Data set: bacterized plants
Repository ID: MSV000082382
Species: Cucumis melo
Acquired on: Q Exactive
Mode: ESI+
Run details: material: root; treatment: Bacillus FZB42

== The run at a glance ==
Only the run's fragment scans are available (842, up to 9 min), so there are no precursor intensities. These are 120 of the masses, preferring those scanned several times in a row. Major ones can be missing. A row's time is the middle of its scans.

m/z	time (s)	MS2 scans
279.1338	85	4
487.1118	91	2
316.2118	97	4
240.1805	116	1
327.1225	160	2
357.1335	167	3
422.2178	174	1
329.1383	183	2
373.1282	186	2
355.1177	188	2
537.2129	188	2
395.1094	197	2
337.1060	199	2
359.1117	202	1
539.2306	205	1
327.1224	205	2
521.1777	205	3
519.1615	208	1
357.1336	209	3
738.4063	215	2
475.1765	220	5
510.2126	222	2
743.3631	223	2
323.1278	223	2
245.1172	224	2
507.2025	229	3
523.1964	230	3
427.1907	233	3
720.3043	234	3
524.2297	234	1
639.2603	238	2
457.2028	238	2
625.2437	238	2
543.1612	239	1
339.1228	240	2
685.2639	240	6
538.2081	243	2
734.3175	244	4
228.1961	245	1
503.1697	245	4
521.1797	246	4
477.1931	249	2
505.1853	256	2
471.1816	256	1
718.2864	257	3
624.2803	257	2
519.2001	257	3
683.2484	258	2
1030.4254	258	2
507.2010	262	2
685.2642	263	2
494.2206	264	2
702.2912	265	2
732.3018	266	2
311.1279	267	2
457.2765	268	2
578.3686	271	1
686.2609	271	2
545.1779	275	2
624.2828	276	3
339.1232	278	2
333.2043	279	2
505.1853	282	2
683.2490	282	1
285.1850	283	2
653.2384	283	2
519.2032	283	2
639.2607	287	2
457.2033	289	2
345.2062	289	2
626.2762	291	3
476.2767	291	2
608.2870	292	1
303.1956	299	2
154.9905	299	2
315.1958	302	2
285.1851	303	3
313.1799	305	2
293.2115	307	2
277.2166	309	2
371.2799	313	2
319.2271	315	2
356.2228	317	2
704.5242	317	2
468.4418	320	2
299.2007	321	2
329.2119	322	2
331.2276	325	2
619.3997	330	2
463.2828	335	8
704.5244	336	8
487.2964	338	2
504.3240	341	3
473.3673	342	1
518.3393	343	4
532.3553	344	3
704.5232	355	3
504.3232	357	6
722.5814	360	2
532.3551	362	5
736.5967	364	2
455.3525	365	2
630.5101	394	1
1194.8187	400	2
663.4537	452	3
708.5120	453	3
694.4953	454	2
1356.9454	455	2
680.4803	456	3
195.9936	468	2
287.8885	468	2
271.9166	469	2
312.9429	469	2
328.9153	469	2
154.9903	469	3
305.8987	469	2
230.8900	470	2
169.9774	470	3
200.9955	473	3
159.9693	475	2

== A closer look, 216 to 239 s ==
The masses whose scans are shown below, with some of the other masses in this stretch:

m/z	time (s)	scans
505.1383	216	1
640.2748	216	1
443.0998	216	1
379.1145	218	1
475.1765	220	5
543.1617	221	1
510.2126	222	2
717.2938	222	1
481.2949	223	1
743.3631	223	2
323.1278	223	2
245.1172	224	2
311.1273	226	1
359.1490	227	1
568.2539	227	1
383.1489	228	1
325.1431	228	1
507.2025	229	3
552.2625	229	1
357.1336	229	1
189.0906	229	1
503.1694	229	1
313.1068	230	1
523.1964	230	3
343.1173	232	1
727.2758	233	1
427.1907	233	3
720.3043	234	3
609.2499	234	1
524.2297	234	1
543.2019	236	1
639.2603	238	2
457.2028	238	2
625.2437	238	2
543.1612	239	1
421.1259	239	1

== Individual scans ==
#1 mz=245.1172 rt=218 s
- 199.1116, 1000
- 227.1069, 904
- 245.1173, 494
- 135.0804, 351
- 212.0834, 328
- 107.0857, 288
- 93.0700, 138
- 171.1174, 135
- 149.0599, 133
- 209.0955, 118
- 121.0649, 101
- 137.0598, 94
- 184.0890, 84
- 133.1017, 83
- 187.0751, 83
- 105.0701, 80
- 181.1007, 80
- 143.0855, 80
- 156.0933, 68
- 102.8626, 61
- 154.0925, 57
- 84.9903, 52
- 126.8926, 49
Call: The ion is C15H17O3+. Estimated probability 1.00.
Peak assignments:
- 93.0700: C7H9+
- 105.0701: C8H9+
- 107.0857: C8H11+
- 121.0649: C8H9O+
- 133.1017: C10H13+
- 135.0804: C9H11O+
- 137.0598: C8H9O2+
- 143.0855: C11H11+
- 149.0599: C9H9O2+ (loss of C6H8O)
- 171.1174: C13H15+ (loss of C2H2O3)
- 181.1007: C14H13+ (loss of CH2O2 + H2O)
- 187.0751: C12H11O2+ (loss of C3H6O)
- 199.1116: C14H15O+ (loss of CH2O2)
- 209.0955: C15H13O+ (loss of 2 H2O)
- 212.0834: C14H12O2+•
- 227.1069: C15H15O2+ (loss of H2O)
- 245.1173: C15H17O3+ precursor

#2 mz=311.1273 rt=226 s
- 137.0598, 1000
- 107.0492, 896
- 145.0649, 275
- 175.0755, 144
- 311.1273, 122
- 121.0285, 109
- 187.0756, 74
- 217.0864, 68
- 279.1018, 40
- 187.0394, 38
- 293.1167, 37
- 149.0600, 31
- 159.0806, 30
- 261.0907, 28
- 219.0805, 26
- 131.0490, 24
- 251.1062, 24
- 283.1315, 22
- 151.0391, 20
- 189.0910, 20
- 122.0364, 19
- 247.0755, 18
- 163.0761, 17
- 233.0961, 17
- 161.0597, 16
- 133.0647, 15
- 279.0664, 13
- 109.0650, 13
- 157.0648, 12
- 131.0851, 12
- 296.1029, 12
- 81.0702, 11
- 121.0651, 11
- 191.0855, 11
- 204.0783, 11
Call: The ion is C19H19O4+. Estimated probability 0.98.
Peak assignments:
- 107.0492: C7H7O+
- 121.0285: C7H5O2+
- 137.0598: C8H9O2+
- 145.0649: C10H9O+
- 175.0755: C11H11O2+
- 187.0756: C12H11O2+
- 217.0864: C13H13O3+ (loss of C6H6O)
- 279.1018: C18H15O3+ (loss of CH4O)
- 311.1273: C19H19O4+ precursor

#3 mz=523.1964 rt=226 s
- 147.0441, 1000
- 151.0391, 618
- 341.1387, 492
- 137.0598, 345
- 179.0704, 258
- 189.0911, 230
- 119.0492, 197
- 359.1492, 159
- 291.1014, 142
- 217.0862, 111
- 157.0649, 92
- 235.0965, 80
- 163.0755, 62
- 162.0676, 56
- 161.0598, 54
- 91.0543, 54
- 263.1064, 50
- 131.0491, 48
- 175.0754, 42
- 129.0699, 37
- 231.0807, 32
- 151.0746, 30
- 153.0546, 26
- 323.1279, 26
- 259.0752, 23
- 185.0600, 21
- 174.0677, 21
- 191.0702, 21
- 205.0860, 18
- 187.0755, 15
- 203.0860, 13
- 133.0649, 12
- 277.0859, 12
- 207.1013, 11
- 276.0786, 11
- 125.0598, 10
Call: C29H31O9+; most likely C29H30O9 as [M+H]+. No structure assigned. Estimated probability 0.96.
Peak assignments:
- 91.0543: C7H7+
- 119.0492: C8H7O+
- 131.0491: C9H7O+
- 137.0598: C8H9O2+
- 147.0441: C9H7O2+
- 151.0391: C8H7O3+
- 157.0649: C11H9O+
- 161.0598: C10H9O2+
- 163.0755: C10H11O2+
- 175.0754: C11H11O2+
- 179.0704: C10H11O3+
- 189.0911: C12H13O2+
- 217.0862: C13H13O3+
- 235.0965: C13H15O4+
- 263.1064: C18H15O2+
- 291.1014: C19H15O3+
- 341.1387: C20H21O5+
- 359.1492: C20H23O6+

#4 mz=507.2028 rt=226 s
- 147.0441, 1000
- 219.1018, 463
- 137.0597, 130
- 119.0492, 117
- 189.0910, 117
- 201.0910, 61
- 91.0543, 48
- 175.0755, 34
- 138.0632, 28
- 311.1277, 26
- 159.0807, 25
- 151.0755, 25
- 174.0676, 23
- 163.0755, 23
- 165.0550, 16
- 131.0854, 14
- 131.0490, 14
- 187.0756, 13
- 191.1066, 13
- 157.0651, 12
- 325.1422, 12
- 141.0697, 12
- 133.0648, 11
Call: C29H30O8, seen as [M+H]+. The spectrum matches Lariciresinol p-coumarate, COc1cc(CC2COC(c3ccc(O)c(OC)c3)C2COC(=O)C=Cc2ccc(O)cc2)ccc1O (MSI level 2).
Peak assignments:
- 91.0543: C7H7+ benzyl/tropylium
- 119.0492: C8H7O+ (piece *C=Cc1ccc(O)cc1)
- 131.0490: C9H7O+
- 131.0854: C10H11+
- 137.0597: C8H9O2+ (piece *Cc1ccc(O)c(OC)c1)
- 141.0697: C11H9+
- 147.0441: C9H7O2+ coumaroyl acylium
- 151.0755: C9H11O2+
- 157.0651: C11H9O+
- 159.0807: C11H11O+
- 163.0755: C10H11O2+
- 187.0756: C12H11O2+
- 189.0910: C12H13O2+
- 201.0910: C13H13O2+
- 219.1018: C13H15O3+

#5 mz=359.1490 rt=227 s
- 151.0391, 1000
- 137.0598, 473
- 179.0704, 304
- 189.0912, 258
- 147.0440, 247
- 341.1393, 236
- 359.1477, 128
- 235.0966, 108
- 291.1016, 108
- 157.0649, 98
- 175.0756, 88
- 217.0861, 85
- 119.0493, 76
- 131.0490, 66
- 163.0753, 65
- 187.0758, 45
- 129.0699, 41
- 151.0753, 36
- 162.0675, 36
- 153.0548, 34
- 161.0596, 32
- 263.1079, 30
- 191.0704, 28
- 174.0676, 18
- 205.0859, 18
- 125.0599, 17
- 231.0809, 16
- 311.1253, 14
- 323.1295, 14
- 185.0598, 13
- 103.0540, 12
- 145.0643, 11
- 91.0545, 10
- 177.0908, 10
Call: The ion is C20H23O6+. Estimated probability 1.00.
Peak assignments:
- 119.0493: C8H7O+
- 129.0699: C10H9+
- 131.0490: C9H7O+
- 137.0598: C8H9O2+
- 147.0440: C9H7O2+
- 151.0391: C8H7O3+
- 157.0649: C11H9O+
- 163.0753: C10H11O2+
- 175.0756: C11H11O2+
- 179.0704: C10H11O3+
- 187.0758: C12H11O2+
- 189.0912: C12H13O2+
- 217.0861: C13H13O3+
- 235.0966: C13H15O4+
- 291.1016: C19H15O3+
- 341.1393: C20H21O5+ (loss of H2O)
- 359.1477: C20H23O6+ precursor

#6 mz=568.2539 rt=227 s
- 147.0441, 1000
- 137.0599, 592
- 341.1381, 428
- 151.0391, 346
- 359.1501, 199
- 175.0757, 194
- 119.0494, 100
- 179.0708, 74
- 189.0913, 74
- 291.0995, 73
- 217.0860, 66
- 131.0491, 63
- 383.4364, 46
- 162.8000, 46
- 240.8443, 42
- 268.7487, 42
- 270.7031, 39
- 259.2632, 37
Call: Ion formula probably C31H38NO9+. Estimated probability 0.79.
Peak assignments:
- 119.0494: C8H7O+
- 131.0491: C9H7O+
- 137.0599: C8H9O2+
- 147.0441: C9H7O2+
- 151.0391: C8H7O3+
- 175.0757: C11H11O2+
- 179.0708: C10H11O3+
- 189.0913: C12H13O2+
- 217.0860: C13H13O3+
- 341.1381: C20H21O5+
- 359.1501: C20H23O6+

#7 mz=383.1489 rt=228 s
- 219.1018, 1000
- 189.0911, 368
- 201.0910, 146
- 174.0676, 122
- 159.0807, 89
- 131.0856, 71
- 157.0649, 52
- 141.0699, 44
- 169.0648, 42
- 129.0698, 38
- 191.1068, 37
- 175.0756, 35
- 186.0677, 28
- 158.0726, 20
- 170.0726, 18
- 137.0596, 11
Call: Ion formula probably C22H23O6+. Estimated probability 0.66.
Peak assignments:
- 131.0856: C10H11+
- 141.0699: C11H9+
- 157.0649: C11H9O+
- 159.0807: C11H11O+
- 169.0648: C12H9O+
- 174.0676: C11H10O2+•
- 189.0911: C12H13O2+
- 201.0910: C13H13O2+
- 219.1018: C13H15O3+

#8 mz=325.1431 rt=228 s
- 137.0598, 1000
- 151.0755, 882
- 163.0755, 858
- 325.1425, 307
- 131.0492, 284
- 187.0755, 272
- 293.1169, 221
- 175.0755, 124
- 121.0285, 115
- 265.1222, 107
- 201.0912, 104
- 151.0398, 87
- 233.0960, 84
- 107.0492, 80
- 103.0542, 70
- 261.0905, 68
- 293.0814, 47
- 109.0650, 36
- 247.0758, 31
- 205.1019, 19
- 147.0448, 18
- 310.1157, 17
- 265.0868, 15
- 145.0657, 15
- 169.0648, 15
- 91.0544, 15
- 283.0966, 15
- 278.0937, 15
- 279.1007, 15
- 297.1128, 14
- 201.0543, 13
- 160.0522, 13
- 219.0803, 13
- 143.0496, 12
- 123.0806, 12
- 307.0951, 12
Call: Level 3: related to the [M+H-2H2O]+ ion of Secoisolariciresinol, COc1cc(CC(CO)C(CO)Cc2ccc(O)c(OC)c2)ccc1O, with -H2 (-2.0157 Da). 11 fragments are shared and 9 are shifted. Ion formula C20H21O4+. Treat the relationship as a lead only.
Peak assignments:
- 91.0544: C7H7+
- 103.0542: C8H7+
- 107.0492: C7H7O+
- 109.0650: C7H9O+
- 123.0806: C8H11O+
- 131.0492: C9H7O+
- 137.0598: C8H9O2+
- 143.0496: C10H7O+
- 145.0657: C10H9O+
- 147.0448: C9H7O2+
- 151.0755: C9H11O2+
- 163.0755: C10H11O2+
- 169.0648: C12H9O+
- 175.0755: C11H11O2+
- 187.0755: C12H11O2+
- 201.0912: C13H13O2+
- 233.0960: C17H13O+ (loss of C3H8O3)
- 261.0905: C18H13O2+
- 265.1222: C18H17O2+ (loss of C2H4O2)
- 293.1169: C19H17O3+ (loss of CH4O)
- 325.1425: C20H21O4+ precursor

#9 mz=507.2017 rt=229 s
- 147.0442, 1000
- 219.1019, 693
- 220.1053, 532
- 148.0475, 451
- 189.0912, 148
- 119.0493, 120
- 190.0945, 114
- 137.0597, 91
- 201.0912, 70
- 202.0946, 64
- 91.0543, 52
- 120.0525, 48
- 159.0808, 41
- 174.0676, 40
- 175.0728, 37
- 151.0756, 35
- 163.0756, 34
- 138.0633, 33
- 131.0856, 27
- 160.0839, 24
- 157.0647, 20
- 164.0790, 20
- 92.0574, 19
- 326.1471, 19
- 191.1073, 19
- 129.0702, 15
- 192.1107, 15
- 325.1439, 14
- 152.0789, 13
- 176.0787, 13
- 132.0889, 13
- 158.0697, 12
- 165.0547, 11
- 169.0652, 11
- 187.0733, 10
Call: [M+H]+ of Lariciresinol p-coumarate (C29H30O8); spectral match. COc1cc(CC2COC(c3ccc(O)c(OC)c3)C2COC(=O)C=Cc2ccc(O)cc2)ccc1O.
Peak assignments:
- 91.0543: C7H7+ benzyl/tropylium
- 119.0493: C8H7O+ (piece *C=Cc1ccc(O)cc1)
- 129.0702: C10H9+
- 131.0856: C10H11+
- 137.0597: C8H9O2+ (piece *Cc1ccc(O)c(OC)c1)
- 147.0442: C9H7O2+ coumaroyl acylium
- 151.0756: C9H11O2+
- 157.0647: C11H9O+
- 159.0808: C11H11O+
- 163.0756: C10H11O2+
- 169.0652: C12H9O+
- 189.0912: C12H13O2+
- 201.0912: C13H13O2+
- 219.1019: C13H15O3+
- 325.1439: C20H21O4+

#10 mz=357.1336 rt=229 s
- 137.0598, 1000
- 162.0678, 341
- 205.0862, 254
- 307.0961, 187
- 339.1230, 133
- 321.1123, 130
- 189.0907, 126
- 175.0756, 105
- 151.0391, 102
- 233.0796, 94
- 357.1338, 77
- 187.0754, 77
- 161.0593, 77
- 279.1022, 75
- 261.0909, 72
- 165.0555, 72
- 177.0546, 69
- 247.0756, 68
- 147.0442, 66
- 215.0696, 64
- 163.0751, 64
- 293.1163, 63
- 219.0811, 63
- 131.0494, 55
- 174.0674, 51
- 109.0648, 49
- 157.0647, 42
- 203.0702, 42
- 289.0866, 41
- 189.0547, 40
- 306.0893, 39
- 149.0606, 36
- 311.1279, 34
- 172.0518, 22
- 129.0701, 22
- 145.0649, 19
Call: The ion is C20H21O6+. Estimated probability 1.00.
Peak assignments:
- 109.0648: C7H9O+
- 131.0494: C9H7O+
- 137.0598: C8H9O2+
- 147.0442: C9H7O2+
- 151.0391: C8H7O3+
- 157.0647: C11H9O+
- 161.0593: C10H9O2+
- 162.0678: C10H10O2+•
- 163.0751: C10H11O2+
- 165.0555: C9H9O3+
- 175.0756: C11H11O2+
- 177.0546: C10H9O3+
- 187.0754: C12H11O2+
- 189.0907: C12H13O2+
- 203.0702: C12H11O3+
- 205.0862: C12H13O3+
- 215.0696: C13H11O3+
- 219.0811: C16H11O+
- 247.0756: C17H11O2+
- 261.0909: C18H13O2+
- 279.1022: C18H15O3+ (loss of C2H6O3)
- 289.0866: C19H13O3+
- 293.1163: C19H17O3+ (loss of CH2O2 + H2O)
- 307.0961: C19H15O4+
- 321.1123: C20H17O4+ (loss of 2 H2O)
- 339.1230: C20H19O5+ (loss of H2O)
- 357.1338: C20H21O6+ precursor

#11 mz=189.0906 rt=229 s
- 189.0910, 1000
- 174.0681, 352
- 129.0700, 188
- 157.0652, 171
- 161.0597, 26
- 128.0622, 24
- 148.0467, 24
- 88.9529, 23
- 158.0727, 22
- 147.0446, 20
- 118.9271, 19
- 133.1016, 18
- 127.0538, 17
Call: The ion is C12H13O2+. Estimated probability 1.00.
Peak assignments:
- 127.0538: C10H7+ (loss of C2H6O2)
- 129.0700: C10H9+ (loss of C2H4O2)
- 133.1016: C10H13+ (loss of C2O2)
- 147.0446: C9H7O2+ (loss of C3H6)
- 157.0652: C11H9O+ (loss of CH4O)
- 161.0597: C10H9O2+ (loss of C2H4)
- 174.0681: C11H10O2+•
- 189.0910: C12H13O2+ precursor

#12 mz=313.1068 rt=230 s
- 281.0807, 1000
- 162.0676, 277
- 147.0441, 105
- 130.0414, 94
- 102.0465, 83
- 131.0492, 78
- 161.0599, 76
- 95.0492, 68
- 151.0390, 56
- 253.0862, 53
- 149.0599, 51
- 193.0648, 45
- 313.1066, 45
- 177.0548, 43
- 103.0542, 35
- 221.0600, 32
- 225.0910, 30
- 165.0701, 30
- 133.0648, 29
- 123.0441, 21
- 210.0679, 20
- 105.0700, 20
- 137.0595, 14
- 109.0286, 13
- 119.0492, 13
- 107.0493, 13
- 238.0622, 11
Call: The ion is C18H17O5+. Estimated probability 1.00.
Peak assignments:
- 95.0492: C6H7O+
- 131.0492: C9H7O+
- 147.0441: C9H7O2+
- 149.0599: C9H9O2+
- 151.0390: C8H7O3+
- 161.0599: C10H9O2+
- 162.0676: C10H10O2+•
- 177.0548: C10H9O3+
- 193.0648: C14H9O+
- 253.0862: C16H13O3+ (loss of C2H4O2)
- 281.0807: C17H13O4+ (loss of CH4O)
- 313.1066: C18H17O5+ precursor

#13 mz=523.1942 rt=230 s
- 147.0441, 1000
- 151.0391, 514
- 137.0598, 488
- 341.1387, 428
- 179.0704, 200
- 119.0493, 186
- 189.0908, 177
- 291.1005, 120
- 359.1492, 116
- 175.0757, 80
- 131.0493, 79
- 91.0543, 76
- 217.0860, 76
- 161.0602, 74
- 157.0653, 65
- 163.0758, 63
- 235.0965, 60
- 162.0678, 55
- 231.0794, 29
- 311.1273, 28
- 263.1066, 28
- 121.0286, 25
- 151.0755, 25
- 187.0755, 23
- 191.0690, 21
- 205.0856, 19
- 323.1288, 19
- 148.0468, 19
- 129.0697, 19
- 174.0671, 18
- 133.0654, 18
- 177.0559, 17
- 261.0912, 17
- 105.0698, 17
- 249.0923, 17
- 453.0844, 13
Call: C29H31O9+; most likely C29H30O9 as [M+H]+. No structure assigned. Estimated probability 0.96.
Peak assignments:
- 91.0543: C7H7+
- 119.0493: C8H7O+
- 131.0493: C9H7O+
- 137.0598: C8H9O2+
- 147.0441: C9H7O2+
- 151.0391: C8H7O3+
- 157.0653: C11H9O+
- 161.0602: C10H9O2+
- 163.0758: C10H11O2+
- 175.0757: C11H11O2+
- 179.0704: C10H11O3+
- 189.0908: C12H13O2+
- 217.0860: C13H13O3+
- 235.0965: C13H15O4+
- 341.1387: C20H21O5+
- 359.1492: C20H23O6+

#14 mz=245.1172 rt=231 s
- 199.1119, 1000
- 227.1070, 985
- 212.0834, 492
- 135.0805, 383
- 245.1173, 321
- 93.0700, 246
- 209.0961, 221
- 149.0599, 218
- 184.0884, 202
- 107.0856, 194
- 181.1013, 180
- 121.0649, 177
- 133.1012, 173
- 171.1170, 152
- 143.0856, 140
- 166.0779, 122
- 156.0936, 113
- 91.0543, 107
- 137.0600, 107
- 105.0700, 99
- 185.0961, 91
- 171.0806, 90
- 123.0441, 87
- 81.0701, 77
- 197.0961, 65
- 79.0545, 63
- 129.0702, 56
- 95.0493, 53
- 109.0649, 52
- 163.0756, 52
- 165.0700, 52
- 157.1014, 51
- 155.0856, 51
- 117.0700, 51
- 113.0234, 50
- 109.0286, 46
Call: The ion is C15H17O3+. Estimated probability 1.00.
Peak assignments:
- 79.0545: C6H7+
- 81.0701: C6H9+
- 91.0543: C7H7+
- 93.0700: C7H9+
- 95.0493: C6H7O+
- 105.0700: C8H9+
- 107.0856: C8H11+
- 109.0286: C6H5O2+
- 109.0649: C7H9O+
- 113.0234: C5H5O3+
- 117.0700: C9H9+
- 121.0649: C8H9O+
- 123.0441: C7H7O2+
- 129.0702: C10H9+
- 133.1012: C10H13+
- 135.0805: C9H11O+
- 137.0600: C8H9O2+
- 143.0856: C11H11+
- 149.0599: C9H9O2+ (loss of C6H8O)
- 155.0856: C12H11+ (loss of C3H6O3)
- 156.0936: C12H12+•
- 157.1014: C12H13+ (loss of C3H4O3)
- 163.0756: C10H11O2+ (loss of C5H6O)
- 165.0700: C13H9+
- 166.0779: C13H10+•
- 171.0806: C12H11O+ (loss of C3H6O2)
- 171.1170: C13H15+ (loss of C2H2O3)
- 181.1013: C14H13+ (loss of CH2O2 + H2O)
- 184.0884: C13H12O+•
- 185.0961: C13H13O+ (loss of C2H4O2)
- 197.0961: C14H13O+ (loss of CH4O2)
- 199.1119: C14H15O+ (loss of CH2O2)
- 209.0961: C15H13O+ (loss of 2 H2O)
- 212.0834: C14H12O2+•
- 227.1070: C15H15O2+ (loss of H2O)
- 245.1173: C15H17O3+ precursor

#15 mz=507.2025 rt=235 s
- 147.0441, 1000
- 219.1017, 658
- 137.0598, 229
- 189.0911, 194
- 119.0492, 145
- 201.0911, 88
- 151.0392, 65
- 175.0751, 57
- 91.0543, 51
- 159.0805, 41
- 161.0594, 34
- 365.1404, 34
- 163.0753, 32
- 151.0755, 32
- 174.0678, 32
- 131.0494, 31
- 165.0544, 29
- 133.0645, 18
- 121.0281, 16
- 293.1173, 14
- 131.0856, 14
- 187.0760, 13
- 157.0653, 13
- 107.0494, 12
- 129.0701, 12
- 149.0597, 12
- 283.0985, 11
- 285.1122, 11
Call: Level 2: Lariciresinol p-coumarate | C29H30O8 | [M+H]+ | c1cc(O)ccc1C=CC(=O)OCC1C(Cc2ccc(O)c(OC)c2)COC1c1ccc(O)c(OC)c1.
Peak assignments:
- 91.0543: C7H7+ benzyl/tropylium
- 119.0492: C8H7O+ (piece *C=Cc1ccc(O)cc1)
- 129.0701: C10H9+
- 131.0494: C9H7O+
- 131.0856: C10H11+
- 137.0598: C8H9O2+ (piece *Cc1ccc(O)c(OC)c1)
- 147.0441: C9H7O2+ coumaroyl acylium
- 149.0597: C9H9O2+ (piece *C(=O)C=Cc1ccc(O)cc1)
- 151.0755: C9H11O2+
- 157.0653: C11H9O+
- 159.0805: C11H11O+
- 163.0753: C10H11O2+
- 187.0760: C12H11O2+
- 189.0911: C12H13O2+
- 201.0911: C13H13O2+
- 219.1017: C13H15O3+

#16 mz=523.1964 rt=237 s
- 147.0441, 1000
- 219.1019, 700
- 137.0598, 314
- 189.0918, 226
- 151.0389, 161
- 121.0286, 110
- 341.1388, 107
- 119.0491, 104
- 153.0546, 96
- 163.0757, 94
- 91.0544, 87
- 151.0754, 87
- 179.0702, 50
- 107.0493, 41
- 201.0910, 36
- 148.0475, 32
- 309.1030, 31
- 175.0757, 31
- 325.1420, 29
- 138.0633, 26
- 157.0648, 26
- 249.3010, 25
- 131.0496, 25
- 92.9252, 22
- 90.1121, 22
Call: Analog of Lariciresinol p-coumarate (COc1cc(CC2COC(c3ccc(O)c(OC)c3)C2COC(=O)C=Cc2ccc(O)cc2)ccc1O); mass difference +15.9949, +O. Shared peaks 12, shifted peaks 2. Likely C29H30O9, observed as [M+H]+. Suggests an extra oxygen (hydroxylated or oxidized form). The link is tentative.
Peak assignments:
- 91.0544: C7H7+
- 107.0493: C7H7O+
- 119.0491: C8H7O+
- 131.0496: C9H7O+
- 137.0598: C8H9O2+
- 147.0441: C9H7O2+
- 151.0754: C9H11O2+
- 153.0546: C8H9O3+
- 157.0648: C11H9O+
- 163.0757: C10H11O2+
- 175.0757: C11H11O2+
- 179.0702: C10H11O3+
- 189.0918: C12H13O2+
- 201.0910: C13H13O2+
- 219.1019: C13H15O3+
- 341.1388: C20H21O5+

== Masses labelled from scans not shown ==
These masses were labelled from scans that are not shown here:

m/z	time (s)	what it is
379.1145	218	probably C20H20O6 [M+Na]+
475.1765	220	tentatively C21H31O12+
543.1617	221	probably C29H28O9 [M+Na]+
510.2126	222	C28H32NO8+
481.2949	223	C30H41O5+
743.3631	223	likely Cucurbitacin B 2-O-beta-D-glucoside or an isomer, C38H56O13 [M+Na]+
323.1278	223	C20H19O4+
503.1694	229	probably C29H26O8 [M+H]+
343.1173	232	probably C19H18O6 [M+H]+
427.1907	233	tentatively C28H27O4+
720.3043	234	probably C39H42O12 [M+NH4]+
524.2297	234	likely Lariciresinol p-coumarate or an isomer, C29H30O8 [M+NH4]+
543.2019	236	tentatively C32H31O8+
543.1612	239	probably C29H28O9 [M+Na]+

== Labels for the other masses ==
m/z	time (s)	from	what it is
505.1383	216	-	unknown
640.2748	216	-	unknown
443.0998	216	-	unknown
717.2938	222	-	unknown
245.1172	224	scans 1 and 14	C15H17O3+
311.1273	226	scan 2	C19H19O4+
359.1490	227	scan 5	C20H23O6+
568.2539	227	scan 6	tentatively C31H38NO9+
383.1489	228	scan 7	tentatively C22H23O6+
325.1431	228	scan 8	C20H21O4+
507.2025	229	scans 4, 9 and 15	putatively Lariciresinol p-coumarate, C29H30O8 [M+H]+
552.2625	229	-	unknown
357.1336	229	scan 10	C20H21O6+
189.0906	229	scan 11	C12H13O2+
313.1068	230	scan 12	C18H17O5+
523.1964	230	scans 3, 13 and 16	probably C29H30O9 [M+H]+
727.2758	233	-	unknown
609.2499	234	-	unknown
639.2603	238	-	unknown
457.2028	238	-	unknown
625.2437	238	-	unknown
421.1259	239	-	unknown